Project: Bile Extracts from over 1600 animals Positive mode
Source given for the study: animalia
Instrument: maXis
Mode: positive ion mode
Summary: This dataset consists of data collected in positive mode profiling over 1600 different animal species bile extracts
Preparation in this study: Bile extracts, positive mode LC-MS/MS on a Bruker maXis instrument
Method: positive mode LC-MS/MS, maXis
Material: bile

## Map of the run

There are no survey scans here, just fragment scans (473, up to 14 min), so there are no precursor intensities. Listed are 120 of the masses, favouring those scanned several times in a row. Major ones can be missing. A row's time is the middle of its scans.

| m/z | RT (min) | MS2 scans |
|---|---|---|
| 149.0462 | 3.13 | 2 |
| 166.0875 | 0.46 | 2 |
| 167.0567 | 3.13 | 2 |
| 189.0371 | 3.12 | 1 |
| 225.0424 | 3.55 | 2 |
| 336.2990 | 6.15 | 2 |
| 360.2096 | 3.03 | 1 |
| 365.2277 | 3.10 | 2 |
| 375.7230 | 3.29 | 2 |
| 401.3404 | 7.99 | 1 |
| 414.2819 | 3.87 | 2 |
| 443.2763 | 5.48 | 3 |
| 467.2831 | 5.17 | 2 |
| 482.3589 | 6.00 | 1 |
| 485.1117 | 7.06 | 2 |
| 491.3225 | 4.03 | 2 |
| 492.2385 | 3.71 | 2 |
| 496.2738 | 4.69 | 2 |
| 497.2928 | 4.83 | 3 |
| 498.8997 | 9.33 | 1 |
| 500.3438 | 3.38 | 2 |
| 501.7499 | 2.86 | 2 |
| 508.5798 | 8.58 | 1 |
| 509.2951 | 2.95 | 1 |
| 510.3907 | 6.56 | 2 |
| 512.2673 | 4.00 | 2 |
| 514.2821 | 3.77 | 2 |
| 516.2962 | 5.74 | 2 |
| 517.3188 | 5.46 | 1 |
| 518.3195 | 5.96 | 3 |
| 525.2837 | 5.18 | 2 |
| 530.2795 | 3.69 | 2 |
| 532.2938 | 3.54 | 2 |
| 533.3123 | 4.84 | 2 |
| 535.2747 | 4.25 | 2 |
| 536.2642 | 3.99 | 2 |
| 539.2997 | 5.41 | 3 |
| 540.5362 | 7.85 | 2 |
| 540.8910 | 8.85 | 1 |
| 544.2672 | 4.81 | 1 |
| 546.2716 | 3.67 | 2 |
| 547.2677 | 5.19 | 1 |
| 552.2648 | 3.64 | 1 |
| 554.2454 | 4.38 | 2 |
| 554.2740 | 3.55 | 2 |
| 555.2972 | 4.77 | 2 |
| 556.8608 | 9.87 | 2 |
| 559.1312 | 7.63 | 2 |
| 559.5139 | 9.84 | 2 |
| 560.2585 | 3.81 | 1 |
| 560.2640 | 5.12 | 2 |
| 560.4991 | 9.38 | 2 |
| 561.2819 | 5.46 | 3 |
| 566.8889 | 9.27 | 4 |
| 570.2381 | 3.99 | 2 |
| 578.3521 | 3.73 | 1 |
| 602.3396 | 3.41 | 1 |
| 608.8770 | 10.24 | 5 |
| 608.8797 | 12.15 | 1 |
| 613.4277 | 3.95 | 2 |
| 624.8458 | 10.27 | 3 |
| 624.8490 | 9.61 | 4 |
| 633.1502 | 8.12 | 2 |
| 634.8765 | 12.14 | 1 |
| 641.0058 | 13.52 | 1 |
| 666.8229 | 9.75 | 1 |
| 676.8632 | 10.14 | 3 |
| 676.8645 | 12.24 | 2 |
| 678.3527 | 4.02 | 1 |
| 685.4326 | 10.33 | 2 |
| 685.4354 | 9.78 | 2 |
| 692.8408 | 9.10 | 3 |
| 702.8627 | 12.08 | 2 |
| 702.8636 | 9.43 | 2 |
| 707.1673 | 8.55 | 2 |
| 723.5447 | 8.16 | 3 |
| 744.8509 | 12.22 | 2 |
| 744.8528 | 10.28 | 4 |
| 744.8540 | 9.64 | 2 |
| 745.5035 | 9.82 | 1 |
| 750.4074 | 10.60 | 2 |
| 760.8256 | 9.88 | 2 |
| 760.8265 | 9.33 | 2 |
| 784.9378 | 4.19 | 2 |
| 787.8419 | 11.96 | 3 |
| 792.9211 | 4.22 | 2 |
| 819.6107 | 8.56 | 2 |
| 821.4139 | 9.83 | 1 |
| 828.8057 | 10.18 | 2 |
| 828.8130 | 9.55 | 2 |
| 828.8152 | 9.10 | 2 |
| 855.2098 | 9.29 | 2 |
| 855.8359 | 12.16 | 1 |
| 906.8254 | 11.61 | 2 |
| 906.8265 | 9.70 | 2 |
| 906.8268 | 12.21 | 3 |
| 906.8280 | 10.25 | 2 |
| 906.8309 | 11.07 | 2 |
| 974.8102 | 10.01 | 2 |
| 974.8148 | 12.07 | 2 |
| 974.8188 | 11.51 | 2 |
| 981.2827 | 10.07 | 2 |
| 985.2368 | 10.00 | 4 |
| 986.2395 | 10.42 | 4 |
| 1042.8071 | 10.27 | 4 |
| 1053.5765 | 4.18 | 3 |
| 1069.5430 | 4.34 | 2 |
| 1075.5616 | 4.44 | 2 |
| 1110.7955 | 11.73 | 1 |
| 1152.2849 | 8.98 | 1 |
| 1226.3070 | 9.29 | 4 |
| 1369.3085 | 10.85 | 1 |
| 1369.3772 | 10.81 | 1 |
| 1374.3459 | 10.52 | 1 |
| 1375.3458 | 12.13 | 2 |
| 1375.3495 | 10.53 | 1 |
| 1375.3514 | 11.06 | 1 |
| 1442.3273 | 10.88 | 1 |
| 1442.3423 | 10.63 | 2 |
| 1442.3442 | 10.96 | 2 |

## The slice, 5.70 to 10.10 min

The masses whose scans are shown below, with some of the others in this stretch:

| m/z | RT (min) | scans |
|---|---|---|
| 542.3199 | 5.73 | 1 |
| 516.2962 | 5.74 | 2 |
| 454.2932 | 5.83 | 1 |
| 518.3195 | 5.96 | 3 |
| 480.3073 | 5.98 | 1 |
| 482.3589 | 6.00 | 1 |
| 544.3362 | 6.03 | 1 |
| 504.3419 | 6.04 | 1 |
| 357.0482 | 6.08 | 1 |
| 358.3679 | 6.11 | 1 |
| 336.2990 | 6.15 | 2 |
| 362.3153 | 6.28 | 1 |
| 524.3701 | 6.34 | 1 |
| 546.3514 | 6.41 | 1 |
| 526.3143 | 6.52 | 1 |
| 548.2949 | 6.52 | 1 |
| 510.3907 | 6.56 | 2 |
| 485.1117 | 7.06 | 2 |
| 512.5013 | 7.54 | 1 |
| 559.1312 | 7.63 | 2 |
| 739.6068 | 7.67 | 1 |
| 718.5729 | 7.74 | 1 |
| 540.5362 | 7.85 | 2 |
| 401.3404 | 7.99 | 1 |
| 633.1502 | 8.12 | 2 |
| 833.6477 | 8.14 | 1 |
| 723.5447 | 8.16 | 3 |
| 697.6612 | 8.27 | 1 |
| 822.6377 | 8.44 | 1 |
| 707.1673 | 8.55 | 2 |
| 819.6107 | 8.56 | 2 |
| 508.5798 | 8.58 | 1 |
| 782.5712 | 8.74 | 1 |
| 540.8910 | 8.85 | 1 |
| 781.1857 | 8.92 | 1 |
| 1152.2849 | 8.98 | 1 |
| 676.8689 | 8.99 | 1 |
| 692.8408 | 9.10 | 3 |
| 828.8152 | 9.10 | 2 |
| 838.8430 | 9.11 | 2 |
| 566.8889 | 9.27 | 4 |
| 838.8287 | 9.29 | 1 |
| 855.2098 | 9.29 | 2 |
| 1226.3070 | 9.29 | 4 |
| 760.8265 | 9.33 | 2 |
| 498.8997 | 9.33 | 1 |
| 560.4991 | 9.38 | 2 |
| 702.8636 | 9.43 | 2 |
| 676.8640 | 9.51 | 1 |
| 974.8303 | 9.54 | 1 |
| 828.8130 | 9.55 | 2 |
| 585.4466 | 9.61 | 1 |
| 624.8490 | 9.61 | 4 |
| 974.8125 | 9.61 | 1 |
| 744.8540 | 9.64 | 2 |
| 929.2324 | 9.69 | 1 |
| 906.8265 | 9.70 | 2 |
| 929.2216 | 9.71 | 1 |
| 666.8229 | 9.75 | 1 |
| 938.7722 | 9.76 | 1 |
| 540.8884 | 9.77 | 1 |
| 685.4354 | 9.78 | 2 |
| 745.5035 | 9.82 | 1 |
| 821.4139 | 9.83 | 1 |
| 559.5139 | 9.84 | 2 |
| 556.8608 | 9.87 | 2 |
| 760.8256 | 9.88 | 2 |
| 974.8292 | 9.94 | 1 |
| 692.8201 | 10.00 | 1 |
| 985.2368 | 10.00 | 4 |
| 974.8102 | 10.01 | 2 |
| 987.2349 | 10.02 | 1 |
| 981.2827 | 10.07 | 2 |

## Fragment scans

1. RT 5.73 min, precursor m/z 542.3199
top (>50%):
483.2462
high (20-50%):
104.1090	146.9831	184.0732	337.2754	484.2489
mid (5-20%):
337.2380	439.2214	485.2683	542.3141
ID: Probably LPC 18:2, C26H50NO7P, as [M+Na]+. This scan alone may not settle the call.
Fragment ions:
483.2462 C23H41NaO7P+ (loss of C3H9N)
439.2214 C21H37NaO6P+ (loss of C5H13NO)
337.2754 C24H35N+•
337.2380 C20H33O4+
146.9831 C4H4O4P+

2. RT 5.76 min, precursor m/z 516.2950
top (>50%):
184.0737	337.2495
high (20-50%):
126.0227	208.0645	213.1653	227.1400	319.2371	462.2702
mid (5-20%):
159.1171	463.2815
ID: Low-mass fragments fit 159.1171 C12H15+. Formula: undetermined. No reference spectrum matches.

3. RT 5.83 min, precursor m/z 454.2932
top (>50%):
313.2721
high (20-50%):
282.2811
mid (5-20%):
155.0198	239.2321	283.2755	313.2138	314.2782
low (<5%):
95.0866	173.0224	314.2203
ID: lysophosphatidylethanolamine; LPE 16:0; C21H44NO7P; [M+H]+. The spectrum gives chain length, not branching or attachment site.
Fragment ions:
313.2721 C19H37O3+ (loss of C2H8NO4P)
313.2138 C14H34O5P+ (loss of C7H11NO2)

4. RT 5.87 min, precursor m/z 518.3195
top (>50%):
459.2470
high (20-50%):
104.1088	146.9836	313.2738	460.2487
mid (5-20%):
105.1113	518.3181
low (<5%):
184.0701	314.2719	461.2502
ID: Lipid LPC 16:0 (C24H50NO7P, [M+Na]+); chains and positions are not fixed.
Fragment ions:
518.3181 C24H50NNaO7P+ precursor
459.2470 C21H41NaO7P+ (loss of C3H9N)
313.2738 C19H37O3+
146.9836 C4H4O4P+

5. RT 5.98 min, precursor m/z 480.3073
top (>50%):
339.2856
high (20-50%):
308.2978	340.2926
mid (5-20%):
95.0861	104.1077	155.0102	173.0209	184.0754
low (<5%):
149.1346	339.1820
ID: The ion is C23H47NO7P+. This scan alone may not settle the call.

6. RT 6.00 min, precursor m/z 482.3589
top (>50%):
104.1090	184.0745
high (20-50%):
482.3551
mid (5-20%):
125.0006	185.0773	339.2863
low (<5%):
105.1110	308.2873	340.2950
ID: The ion is C24H53NO6P+. This scan alone may not settle the call.

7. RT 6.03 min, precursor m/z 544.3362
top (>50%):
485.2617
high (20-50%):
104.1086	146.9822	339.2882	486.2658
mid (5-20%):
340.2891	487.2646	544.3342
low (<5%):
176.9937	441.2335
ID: Ion C26H52NNaO7P+, likely [M+Na]+ of C26H52NO7P; structure open. Class: Glycerophospholipids.
Fragment ions:
544.3342 C26H52NNaO7P+ precursor
485.2617 C23H43NaO7P+ (loss of C3H9N)
339.2882 C21H39O3+
146.9822 C2H5NaO4P+

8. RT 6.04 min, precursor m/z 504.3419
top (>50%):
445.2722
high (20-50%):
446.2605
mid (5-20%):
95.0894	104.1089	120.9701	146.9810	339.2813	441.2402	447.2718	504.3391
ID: Ion formula probably C24H52NNaO6P+. This scan alone may not settle the call.

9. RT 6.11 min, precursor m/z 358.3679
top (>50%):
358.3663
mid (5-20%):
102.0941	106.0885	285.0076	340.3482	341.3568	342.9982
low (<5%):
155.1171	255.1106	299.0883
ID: The ion is C22H48NO2+. This scan alone may not settle the call.

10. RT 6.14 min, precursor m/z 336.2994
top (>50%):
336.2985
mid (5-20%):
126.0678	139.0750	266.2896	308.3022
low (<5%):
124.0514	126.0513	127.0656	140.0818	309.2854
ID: Ion formula probably C20H38N3O+. This scan alone may not settle the call.

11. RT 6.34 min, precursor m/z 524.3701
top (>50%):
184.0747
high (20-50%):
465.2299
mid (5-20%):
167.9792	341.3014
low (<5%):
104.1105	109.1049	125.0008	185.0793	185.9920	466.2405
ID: The ion is C26H55NO7P+. Class: Glycerophospholipids.
Fragment ions:
184.0747 C12H10NO+

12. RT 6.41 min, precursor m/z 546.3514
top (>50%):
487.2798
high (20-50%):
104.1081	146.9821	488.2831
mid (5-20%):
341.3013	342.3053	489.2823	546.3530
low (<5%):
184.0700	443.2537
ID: [M+Na]+ of LPC 18:0, C26H54NO7P; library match, given at the level the spectrum supports. (lysophosphatidylcholine).
Fragment ions:
546.3530 C26H54NNaO7P+ precursor
487.2798 C23H45NaO7P+ (loss of C3H9N)
443.2537 C21H41NaO6P+ (loss of C5H13NO)
146.9821 C2H5NaO4P+

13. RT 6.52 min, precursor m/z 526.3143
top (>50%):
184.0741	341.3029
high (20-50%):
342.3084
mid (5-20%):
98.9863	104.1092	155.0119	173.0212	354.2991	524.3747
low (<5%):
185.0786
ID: Tentatively the lipid LPS 18:0 (C24H48NO9P, [M+H]+). This scan alone may not settle the call.
Fragment ions:
354.2991 C21H40NO3+ (loss of C3H9O6P)
341.3029 C21H41O3+ (loss of C3H8NO6P)
173.0212 C3H10O6P+

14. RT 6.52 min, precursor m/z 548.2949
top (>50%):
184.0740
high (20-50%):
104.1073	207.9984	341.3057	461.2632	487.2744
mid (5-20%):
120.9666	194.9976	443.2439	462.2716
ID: Elutes with scan 13, and the two masses fit one molecule, C24H48NO9P, as [M+H]+ there and [M+Na]+ here. The ion is then C24H48NNaO9P+.
Fragment ions:
461.2632 C21H43NaO7P+ (loss of C3H5NO2)
443.2439 C22H38NO6P+•
341.3057 C21H41O3+
207.9984 C3H8NNaO6P+
184.0740 C5H15NO4P+
104.1073 C5H14NO+

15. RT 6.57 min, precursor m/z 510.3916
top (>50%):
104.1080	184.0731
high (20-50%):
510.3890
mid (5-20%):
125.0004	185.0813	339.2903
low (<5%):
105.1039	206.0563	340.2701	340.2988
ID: Tentatively the lipid LPC O-18:0 (C26H56NO6P, [M+H]+). This scan alone may not settle the call.
Fragment ions:
510.3890 C26H57NO6P+ precursor
184.0731 C5H15NO4P+
125.0004 C2H6O4P+

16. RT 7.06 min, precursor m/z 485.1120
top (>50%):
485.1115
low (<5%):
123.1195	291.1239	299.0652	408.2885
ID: Ion formula probably C23H21F3N2NaO3S+. This ion alone may not settle the call.

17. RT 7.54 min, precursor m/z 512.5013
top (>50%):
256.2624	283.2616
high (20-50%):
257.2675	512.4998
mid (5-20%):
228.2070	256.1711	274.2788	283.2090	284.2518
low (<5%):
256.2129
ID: The ion is C32H66NO3+. This scan alone may not settle the call.
Fragment ions:
512.4998 C32H66NO3+ precursor
283.2616 C18H35O2+
256.2624 C16H34NO+
Structure candidates for C32H65NO3 [M+H]+, most likely first:
2-[dodecyl(2-hydroxyethyl)amino]ethyl hexadecanoate, CCCCCCCCCCCCCCCC(=O)OCCN(CCO)CCCCCCCCCCCC: 0.10
none of these: 0.90

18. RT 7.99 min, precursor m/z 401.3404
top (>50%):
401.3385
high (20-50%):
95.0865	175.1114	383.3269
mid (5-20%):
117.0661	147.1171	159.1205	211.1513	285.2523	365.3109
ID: Ion formula probably C27H45O2+.

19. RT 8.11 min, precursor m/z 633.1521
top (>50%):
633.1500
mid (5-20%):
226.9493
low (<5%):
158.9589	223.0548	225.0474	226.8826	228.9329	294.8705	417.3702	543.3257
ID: Likely siloxane background ion. This scan alone may not settle the call.

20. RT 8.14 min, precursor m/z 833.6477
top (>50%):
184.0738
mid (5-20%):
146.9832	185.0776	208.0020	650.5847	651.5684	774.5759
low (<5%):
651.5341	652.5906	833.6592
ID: The ion is C47H91N2NaO6P+.
Fragment ions:
833.6592 C47H91N2NaO6P+ precursor
774.5759 C44H82NNaO6P+ (loss of C3H9N)
146.9832 C4H4O4P+

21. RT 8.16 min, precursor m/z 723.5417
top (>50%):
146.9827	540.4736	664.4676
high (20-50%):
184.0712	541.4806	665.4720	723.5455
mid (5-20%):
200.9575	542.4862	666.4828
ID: Ion C39H77N2NaO6P+, likely [M+Na]+ of C39H77N2O6P; structure open. Class: Sphingolipids.
Fragment ions:
723.5455 C39H77N2NaO6P+ precursor
666.4828 C36H70NNaO6P+ (loss of C3H7N)
664.4676 C36H68NNaO6P+ (loss of C3H9N)
540.4736 C34H63NNaO2+ (loss of C5H14NO4P)

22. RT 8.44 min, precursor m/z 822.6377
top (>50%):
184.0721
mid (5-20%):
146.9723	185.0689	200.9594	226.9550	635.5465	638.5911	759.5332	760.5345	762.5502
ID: [M+H]+ of PC O-40:5, C48H88NO7P (rule-based lipid annotation).
Fragment ions:
184.0721 C5H15NO4P+
146.9723 C3H2NO4P+•

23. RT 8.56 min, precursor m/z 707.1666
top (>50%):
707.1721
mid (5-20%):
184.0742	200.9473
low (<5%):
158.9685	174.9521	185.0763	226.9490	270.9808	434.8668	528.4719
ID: Likely siloxane background ion. This scan alone may not settle the call.

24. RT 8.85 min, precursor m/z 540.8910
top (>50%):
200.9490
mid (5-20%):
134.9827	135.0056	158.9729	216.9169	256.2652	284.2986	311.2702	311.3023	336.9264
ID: Likely inorganic or metal-containing ion.

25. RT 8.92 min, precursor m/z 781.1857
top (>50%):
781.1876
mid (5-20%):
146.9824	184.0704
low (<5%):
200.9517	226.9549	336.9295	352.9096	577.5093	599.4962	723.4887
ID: Likely siloxane background ion. This scan alone may not settle the call.

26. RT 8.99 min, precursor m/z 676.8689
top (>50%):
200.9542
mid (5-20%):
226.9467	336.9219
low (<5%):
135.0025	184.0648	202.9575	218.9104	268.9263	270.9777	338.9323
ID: Likely inorganic or metal-containing ion.

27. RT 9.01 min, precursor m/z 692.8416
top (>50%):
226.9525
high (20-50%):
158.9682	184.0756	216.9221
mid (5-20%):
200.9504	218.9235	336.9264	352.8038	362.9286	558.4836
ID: Likely inorganic or metal-containing ion.

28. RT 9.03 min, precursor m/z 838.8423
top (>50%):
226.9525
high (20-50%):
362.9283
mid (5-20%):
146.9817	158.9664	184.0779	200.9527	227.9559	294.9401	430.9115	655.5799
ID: Likely salt cluster ion.

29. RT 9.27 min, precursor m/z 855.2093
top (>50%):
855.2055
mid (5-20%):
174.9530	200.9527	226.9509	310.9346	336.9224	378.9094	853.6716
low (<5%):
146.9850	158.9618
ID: Ion formula probably C42H40NaO18+. This scan alone may not settle the call.

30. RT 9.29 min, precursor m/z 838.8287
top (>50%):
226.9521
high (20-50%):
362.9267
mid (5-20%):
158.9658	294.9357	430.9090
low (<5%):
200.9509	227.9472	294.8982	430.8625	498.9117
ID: Likely salt cluster ion: C9H8O17F12P2Na7+.

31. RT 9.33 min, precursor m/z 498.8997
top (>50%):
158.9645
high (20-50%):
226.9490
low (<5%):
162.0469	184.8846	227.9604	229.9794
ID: Likely salt cluster ion. This scan alone may not settle the call.

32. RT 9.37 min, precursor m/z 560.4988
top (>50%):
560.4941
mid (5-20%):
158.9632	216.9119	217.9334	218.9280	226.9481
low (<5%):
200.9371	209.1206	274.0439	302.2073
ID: Likely inorganic or metal-containing ion.

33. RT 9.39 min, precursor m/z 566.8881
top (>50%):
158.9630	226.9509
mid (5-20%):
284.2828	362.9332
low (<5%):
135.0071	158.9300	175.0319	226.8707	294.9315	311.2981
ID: Likely salt cluster ion.

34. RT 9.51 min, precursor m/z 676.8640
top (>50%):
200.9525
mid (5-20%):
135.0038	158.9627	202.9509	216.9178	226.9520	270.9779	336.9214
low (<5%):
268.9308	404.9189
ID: Likely inorganic or metal-containing ion.

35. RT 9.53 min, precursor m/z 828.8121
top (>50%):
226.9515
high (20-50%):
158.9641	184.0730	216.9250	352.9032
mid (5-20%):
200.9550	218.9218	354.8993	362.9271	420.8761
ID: Likely salt cluster ion: C11H11O22ClNa13+.

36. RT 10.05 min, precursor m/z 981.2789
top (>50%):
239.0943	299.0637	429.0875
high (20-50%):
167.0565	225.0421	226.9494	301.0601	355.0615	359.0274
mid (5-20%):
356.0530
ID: Likely siloxane background ion.

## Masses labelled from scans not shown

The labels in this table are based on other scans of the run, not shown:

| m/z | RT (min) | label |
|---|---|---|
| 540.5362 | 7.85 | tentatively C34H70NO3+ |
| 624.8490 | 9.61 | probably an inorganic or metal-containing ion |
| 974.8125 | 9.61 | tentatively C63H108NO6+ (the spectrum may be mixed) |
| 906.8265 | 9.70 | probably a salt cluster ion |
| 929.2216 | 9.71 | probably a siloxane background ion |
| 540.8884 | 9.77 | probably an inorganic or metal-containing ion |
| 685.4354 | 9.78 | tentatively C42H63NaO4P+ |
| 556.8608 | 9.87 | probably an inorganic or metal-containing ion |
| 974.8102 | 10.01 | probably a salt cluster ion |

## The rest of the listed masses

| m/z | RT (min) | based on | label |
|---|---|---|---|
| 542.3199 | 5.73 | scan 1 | likely LPC 18:2, C26H50NO7P [M+Na]+ |
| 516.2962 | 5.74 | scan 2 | unknown |
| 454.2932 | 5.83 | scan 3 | LPE 16:0, C21H44NO7P [M+H]+ |
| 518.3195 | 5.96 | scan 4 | LPC 16:0, C24H50NO7P [M+Na]+ |
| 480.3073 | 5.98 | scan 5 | probably C23H47NO7P+ |
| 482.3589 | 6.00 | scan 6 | probably C24H53NO6P+ |
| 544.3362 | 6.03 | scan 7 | probably C26H52NO7P [M+Na]+ |
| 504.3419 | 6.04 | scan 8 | tentatively C24H52NNaO6P+ |
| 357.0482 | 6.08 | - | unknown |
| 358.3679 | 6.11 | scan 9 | probably C22H48NO2+ |
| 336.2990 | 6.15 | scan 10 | tentatively C20H38N3O+ |
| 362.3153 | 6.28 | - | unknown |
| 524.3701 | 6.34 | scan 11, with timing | probably [M+H]+ of the molecule that gives 546.3514 (putatively LPC 18:0) |
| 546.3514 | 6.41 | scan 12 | putatively LPC 18:0, C26H54NO7P [M+Na]+ |
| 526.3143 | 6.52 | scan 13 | tentatively LPS 18:0, C24H48NO9P [M+H]+ |
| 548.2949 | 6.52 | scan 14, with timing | probably [M+Na]+ of the molecule that gives 526.3143 (tentatively LPS 18:0) |
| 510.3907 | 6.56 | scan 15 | tentatively LPC O-18:0, C26H56NO6P [M+H]+ |
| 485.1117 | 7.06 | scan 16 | tentatively C23H21F3N2NaO3S+ |
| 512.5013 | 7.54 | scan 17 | probably C32H66NO3+ |
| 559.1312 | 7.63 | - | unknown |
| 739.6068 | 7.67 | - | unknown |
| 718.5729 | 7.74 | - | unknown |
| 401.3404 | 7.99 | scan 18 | tentatively C27H45O2+ |
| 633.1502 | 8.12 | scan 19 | probably a siloxane background ion |
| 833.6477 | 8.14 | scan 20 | C47H91N2NaO6P+ |
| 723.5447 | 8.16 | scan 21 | probably C39H77N2O6P [M+Na]+ |
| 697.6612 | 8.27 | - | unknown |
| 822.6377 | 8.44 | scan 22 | PC O-40:5, C48H88NO7P [M+H]+ |
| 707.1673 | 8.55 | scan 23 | probably a siloxane background ion |
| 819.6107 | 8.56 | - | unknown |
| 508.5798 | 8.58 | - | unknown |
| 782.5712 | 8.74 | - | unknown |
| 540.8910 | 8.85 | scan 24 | probably an inorganic or metal-containing ion |
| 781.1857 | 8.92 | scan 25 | probably a siloxane background ion |
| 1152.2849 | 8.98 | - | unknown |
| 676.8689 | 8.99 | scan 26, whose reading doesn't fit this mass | unknown |
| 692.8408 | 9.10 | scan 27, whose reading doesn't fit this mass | unknown |
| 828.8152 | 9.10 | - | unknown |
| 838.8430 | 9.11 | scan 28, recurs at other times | probably a salt cluster ion (perhaps background, or a peak's tail) |
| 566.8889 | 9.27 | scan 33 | probably a salt cluster ion |
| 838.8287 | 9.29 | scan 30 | probably a salt cluster ion |
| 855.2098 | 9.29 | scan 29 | tentatively C42H40NaO18+ |
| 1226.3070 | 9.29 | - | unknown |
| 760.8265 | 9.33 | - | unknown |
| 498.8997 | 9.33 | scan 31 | probably a salt cluster ion |
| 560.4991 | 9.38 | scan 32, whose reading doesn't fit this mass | unknown |
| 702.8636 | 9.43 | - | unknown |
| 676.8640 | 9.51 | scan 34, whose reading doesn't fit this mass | unknown |
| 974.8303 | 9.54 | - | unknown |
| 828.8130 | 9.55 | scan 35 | probably a salt cluster ion |
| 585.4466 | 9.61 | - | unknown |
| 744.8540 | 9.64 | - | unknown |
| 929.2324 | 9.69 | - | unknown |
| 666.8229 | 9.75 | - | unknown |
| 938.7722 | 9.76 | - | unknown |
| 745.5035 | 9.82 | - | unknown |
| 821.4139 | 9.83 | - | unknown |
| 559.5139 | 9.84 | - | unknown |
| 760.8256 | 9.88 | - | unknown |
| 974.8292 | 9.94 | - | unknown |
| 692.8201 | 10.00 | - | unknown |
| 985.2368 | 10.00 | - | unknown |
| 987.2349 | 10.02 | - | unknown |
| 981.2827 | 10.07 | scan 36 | probably a siloxane background ion |

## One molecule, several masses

- At 6.41 min, 2 masses probably come from one molecule, putatively LPC 18:0 (C26H54NO7P): 546.3514 [M+Na]+ and 524.3701 [M+H]+.
- At 6.52 min, 2 masses probably come from one molecule, tentatively LPS 18:0 (C24H48NO9P): 526.3143 [M+H]+ and 548.2949 [M+Na]+.